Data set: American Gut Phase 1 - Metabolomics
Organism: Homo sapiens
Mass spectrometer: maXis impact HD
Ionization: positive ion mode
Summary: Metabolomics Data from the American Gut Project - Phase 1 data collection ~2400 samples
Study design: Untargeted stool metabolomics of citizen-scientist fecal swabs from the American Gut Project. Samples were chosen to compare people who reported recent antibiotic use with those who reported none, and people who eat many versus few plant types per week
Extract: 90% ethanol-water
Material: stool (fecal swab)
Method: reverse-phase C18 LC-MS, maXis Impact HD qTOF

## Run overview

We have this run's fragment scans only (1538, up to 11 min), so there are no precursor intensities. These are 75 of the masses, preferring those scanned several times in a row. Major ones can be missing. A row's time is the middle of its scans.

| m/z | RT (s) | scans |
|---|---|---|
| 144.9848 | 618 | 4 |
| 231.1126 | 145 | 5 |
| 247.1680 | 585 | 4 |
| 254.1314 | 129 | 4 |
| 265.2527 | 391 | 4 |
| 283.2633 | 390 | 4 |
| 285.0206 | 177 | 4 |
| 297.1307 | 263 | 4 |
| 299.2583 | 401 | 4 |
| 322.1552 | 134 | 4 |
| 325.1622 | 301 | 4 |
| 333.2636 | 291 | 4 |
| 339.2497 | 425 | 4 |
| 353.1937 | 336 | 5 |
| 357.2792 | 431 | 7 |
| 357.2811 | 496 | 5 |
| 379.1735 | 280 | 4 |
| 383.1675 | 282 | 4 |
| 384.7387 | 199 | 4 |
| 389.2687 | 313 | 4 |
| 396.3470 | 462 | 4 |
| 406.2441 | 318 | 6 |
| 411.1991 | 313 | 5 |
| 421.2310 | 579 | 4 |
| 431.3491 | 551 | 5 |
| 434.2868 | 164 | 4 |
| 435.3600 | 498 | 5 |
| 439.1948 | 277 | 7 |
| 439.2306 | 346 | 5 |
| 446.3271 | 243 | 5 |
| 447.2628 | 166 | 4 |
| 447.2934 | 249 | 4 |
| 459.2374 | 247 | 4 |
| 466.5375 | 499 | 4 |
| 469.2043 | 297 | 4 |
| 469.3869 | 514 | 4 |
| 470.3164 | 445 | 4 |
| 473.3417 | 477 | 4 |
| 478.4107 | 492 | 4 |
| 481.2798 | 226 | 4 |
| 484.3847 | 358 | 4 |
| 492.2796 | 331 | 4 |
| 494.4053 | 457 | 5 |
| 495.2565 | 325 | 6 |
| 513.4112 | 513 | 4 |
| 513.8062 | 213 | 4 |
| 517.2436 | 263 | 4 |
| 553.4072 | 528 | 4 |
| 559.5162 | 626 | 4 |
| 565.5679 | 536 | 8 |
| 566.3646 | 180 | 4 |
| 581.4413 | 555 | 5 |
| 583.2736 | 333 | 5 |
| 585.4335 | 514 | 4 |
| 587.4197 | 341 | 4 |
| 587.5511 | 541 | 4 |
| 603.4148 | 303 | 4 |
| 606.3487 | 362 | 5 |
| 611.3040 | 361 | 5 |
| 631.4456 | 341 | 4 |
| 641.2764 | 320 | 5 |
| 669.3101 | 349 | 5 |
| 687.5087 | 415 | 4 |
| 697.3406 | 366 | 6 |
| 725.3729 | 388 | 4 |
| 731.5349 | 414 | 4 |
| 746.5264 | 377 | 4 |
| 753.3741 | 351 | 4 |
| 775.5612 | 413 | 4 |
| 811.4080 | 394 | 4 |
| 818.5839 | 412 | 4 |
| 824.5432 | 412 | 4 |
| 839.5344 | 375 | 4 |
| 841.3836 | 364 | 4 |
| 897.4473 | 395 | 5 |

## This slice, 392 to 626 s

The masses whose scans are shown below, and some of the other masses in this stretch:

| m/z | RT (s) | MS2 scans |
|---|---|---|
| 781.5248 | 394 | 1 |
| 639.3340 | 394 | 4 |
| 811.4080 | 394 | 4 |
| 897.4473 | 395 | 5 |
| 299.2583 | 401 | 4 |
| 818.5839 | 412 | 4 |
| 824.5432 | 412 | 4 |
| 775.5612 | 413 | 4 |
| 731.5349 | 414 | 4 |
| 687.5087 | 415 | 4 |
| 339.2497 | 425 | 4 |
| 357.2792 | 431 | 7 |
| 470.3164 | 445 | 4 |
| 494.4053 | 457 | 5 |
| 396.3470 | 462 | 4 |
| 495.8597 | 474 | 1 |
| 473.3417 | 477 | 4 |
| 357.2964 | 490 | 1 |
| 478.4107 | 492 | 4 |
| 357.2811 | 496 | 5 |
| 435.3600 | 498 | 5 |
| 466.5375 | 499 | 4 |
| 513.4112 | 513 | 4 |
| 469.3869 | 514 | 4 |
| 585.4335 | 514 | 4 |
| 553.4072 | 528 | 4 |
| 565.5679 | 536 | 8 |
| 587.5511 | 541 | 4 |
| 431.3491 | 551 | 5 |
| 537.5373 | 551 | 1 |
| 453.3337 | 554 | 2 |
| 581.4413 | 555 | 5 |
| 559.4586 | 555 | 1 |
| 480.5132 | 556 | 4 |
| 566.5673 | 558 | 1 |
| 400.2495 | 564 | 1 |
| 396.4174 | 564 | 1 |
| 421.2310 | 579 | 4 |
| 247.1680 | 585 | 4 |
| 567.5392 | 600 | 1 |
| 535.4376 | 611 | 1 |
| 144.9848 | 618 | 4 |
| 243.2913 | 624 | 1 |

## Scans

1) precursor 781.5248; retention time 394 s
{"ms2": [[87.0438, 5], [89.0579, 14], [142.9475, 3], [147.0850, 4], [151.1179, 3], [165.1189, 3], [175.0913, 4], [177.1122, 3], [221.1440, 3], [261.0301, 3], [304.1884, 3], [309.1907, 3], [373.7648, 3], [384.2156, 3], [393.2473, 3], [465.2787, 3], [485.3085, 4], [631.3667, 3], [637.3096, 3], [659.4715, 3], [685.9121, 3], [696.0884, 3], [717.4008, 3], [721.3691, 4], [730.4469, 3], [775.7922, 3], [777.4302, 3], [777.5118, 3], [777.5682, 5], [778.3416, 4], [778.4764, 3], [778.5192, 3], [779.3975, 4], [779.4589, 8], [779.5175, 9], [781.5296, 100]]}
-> Tentative composition C38H78NaO14+. This ion alone may not settle the call.

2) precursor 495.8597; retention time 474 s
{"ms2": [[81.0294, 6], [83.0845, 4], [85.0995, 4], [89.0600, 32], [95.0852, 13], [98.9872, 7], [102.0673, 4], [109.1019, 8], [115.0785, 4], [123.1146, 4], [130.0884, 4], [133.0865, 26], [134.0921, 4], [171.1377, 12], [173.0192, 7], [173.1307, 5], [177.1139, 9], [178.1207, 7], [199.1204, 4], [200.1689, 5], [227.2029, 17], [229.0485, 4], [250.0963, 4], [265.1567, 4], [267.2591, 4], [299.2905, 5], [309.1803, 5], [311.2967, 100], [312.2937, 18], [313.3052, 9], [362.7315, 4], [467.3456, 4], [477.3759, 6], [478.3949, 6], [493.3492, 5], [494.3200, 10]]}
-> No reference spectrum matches. Formula: undetermined. Small ions: 133.0865 C6H13O3+, 109.1019 C8H13+, 95.0852 C7H11+, 89.0600 C4H9O2+.

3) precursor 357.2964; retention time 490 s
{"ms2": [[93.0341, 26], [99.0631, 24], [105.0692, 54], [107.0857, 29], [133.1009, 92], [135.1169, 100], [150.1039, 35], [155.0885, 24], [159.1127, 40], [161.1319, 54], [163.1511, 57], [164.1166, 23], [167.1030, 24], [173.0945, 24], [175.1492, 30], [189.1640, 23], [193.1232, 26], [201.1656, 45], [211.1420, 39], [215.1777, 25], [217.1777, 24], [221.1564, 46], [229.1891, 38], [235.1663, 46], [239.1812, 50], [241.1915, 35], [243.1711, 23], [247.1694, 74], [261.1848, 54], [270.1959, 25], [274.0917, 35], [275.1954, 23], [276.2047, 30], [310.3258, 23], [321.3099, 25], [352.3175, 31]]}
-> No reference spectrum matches. Formula: undetermined. Small ions: 135.1169 C10H15+, 133.1009 C10H13+, 107.0857 C8H11+, 105.0692 C8H9+, 93.0341 C6H5O+.

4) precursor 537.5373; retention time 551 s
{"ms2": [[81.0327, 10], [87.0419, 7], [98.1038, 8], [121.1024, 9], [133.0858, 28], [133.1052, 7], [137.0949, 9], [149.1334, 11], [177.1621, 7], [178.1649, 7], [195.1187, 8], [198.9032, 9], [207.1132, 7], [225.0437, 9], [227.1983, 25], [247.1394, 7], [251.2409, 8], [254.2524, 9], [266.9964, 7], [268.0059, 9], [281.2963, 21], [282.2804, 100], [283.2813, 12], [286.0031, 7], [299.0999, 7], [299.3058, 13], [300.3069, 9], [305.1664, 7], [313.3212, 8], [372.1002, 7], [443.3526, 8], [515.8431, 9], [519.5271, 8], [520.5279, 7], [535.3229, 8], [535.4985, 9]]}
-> Tentative composition C34H69N2O2+. This scan alone may not settle the call.

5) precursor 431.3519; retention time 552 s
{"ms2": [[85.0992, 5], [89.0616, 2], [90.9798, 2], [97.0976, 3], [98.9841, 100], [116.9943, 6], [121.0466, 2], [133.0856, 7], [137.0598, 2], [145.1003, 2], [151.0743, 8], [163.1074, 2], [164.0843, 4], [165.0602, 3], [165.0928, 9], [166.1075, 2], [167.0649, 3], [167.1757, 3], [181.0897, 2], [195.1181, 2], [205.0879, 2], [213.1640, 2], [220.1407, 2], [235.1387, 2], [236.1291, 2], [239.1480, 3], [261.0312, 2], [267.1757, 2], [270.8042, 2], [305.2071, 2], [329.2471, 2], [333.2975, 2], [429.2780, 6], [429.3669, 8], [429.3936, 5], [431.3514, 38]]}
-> Tentative composition C28H47O3+. This scan alone may not settle the call. Some main peaks are unassigned, so the spectrum may be mixed.

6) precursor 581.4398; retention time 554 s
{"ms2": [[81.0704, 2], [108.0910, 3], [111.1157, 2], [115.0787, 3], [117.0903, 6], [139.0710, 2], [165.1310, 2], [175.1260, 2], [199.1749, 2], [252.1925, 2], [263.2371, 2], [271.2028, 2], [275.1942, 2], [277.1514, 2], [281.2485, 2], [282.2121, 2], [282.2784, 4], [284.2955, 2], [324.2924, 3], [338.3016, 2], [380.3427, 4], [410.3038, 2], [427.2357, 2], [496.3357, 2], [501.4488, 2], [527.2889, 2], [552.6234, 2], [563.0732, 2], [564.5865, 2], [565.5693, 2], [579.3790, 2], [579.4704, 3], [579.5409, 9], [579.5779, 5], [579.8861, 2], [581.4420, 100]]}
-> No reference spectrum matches. Formula: undetermined. Small ions: 111.1157 C8H15+, 81.0704 C6H9+.

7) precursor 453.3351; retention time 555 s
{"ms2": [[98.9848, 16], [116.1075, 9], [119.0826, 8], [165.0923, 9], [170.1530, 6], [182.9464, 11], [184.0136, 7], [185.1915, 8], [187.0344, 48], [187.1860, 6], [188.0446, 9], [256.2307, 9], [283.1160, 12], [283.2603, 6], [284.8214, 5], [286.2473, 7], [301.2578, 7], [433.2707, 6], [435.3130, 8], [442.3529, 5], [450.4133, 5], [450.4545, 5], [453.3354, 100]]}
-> Tentative composition C30H45O3+. This scan alone may not settle the call.

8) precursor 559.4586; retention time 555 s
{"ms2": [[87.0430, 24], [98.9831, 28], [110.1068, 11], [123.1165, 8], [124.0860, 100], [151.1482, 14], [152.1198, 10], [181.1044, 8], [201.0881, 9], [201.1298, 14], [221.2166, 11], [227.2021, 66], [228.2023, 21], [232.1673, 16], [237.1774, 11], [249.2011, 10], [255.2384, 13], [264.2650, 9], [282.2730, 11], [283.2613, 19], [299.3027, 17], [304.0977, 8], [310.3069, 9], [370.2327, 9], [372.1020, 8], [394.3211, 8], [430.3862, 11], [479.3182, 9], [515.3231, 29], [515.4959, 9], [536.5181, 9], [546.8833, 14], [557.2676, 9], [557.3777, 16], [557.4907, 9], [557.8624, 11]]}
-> Ion formula C32H63O7+; adduct and structure open. This scan alone may not settle the call.

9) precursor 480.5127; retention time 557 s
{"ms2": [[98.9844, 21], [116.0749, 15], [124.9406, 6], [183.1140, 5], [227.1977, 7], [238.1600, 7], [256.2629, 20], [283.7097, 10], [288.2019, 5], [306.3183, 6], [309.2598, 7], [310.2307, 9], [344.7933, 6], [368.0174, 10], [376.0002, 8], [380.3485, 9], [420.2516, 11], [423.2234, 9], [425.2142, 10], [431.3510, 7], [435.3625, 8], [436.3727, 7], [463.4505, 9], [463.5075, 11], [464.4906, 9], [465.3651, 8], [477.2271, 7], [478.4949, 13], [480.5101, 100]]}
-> Tentative composition C32H66NO+. This scan alone may not settle the call.

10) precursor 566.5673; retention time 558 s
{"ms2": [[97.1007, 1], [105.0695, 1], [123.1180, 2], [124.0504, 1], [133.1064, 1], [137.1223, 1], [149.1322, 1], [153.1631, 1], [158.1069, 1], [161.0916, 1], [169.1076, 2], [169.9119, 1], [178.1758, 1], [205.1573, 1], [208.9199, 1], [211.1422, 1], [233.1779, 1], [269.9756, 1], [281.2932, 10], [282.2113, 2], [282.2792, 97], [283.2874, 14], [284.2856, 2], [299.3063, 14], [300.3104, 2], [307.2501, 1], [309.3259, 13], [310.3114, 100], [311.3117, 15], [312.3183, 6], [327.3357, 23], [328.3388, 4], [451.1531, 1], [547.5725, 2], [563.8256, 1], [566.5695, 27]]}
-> [M+H]+ of C36H72N2O2; a weak lead is N-[2-(hexadecanoylamino)ethyl]octadecanamide, CCCCCCCCCCCCCCCCCC(=O)NCCNC(=O)CCCCCCCCCCCCCCC or something close to it. The selected precursor is its M+1 isotope peak.

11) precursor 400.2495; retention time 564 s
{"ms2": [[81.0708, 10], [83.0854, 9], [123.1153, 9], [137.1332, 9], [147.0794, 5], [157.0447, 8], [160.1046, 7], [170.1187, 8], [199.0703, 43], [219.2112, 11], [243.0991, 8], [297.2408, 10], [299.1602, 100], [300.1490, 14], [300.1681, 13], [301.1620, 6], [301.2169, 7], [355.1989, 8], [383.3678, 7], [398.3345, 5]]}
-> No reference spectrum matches. Formula: undetermined. Small ions: 137.1332 C10H17+, 83.0854 C6H11+.

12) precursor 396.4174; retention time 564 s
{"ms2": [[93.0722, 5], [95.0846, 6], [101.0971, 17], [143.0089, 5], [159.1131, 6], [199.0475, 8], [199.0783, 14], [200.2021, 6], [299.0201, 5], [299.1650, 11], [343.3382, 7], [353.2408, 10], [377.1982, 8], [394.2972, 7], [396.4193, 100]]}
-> Tentative composition C26H54NO+. This scan alone may not settle the call.

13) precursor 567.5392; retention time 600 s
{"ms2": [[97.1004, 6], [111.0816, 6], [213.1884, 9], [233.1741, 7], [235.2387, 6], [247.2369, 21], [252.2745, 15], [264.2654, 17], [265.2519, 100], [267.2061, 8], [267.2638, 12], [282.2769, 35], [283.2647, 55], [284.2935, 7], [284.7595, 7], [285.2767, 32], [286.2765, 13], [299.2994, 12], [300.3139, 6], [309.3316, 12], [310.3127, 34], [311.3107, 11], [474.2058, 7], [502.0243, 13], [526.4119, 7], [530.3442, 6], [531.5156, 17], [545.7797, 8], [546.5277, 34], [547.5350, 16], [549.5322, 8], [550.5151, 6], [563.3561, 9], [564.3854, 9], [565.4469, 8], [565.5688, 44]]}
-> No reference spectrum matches. Formula: undetermined. Neutral losses: 2 H2O to 531.5156. Small ions: 97.1004 C7H13+.

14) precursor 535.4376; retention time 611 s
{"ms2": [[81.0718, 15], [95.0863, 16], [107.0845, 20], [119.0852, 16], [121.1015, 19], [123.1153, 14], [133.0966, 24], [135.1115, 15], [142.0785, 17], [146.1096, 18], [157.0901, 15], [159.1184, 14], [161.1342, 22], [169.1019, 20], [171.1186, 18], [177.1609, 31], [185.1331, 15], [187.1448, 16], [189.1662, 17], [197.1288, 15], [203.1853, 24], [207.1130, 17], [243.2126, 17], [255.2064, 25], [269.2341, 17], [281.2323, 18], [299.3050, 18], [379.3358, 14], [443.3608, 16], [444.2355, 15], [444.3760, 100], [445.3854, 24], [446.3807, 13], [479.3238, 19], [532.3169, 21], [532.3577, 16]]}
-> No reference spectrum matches. Formula: undetermined. Neutral losses: C3H9NO2 to 444.3760. Small ions: 169.1019 C13H13+, 135.1115 C5H15N2O2+, 133.0966 C5H13N2O2+, 121.1015 C9H13+, 119.0852 C9H11+, 107.0845 C8H11+, 95.0863 C7H11+.

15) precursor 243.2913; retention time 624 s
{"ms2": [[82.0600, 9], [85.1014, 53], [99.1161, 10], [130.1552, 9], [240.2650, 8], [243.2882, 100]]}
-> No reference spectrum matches. Formula: undetermined.

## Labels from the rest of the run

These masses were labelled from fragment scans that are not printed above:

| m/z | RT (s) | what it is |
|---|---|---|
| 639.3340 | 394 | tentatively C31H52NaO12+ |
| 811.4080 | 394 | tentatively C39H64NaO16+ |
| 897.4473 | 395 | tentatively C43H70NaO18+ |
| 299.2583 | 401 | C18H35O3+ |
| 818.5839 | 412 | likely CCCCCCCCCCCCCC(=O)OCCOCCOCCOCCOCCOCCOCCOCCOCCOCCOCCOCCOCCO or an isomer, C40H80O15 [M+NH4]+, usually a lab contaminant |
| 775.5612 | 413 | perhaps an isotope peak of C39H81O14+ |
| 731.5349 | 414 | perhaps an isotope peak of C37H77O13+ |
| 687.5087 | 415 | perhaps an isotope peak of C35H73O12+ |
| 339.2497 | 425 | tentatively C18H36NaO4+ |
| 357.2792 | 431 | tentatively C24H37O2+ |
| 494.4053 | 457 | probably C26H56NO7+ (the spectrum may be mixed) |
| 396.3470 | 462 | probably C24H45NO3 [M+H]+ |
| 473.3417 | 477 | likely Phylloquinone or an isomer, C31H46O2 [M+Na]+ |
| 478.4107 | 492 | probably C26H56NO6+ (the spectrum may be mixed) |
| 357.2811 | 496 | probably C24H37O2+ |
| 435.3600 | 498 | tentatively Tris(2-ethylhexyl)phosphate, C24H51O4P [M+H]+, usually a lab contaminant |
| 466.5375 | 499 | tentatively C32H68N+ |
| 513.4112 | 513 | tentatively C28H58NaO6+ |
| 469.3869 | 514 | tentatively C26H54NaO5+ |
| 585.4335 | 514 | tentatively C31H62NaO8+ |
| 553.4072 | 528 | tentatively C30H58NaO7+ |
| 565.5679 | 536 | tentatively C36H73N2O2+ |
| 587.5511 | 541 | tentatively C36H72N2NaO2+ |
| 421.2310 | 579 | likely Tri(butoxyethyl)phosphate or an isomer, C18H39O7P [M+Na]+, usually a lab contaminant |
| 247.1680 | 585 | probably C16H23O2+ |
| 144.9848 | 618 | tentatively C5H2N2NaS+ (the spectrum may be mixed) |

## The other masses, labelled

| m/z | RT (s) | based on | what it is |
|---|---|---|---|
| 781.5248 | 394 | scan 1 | tentatively C38H78NaO14+ |
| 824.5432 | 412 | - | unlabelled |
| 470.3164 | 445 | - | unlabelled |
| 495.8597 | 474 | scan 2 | unlabelled |
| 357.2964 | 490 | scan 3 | unlabelled |
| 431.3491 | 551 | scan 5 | tentatively C28H47O3+ (the spectrum may be mixed) |
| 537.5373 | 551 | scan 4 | tentatively C34H69N2O2+ |
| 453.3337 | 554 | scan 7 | tentatively C30H45O3+ |
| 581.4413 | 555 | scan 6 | unlabelled |
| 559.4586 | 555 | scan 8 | probably C32H63O7+ |
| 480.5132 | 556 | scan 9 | tentatively C32H66NO+ |
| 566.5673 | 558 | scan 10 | perhaps an isotope peak of C36H73N2O2+ |
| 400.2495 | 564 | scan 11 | unlabelled |
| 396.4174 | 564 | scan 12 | tentatively C26H54NO+ |
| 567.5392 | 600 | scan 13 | unlabelled |
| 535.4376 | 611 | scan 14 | unlabelled |
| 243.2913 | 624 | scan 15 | unlabelled |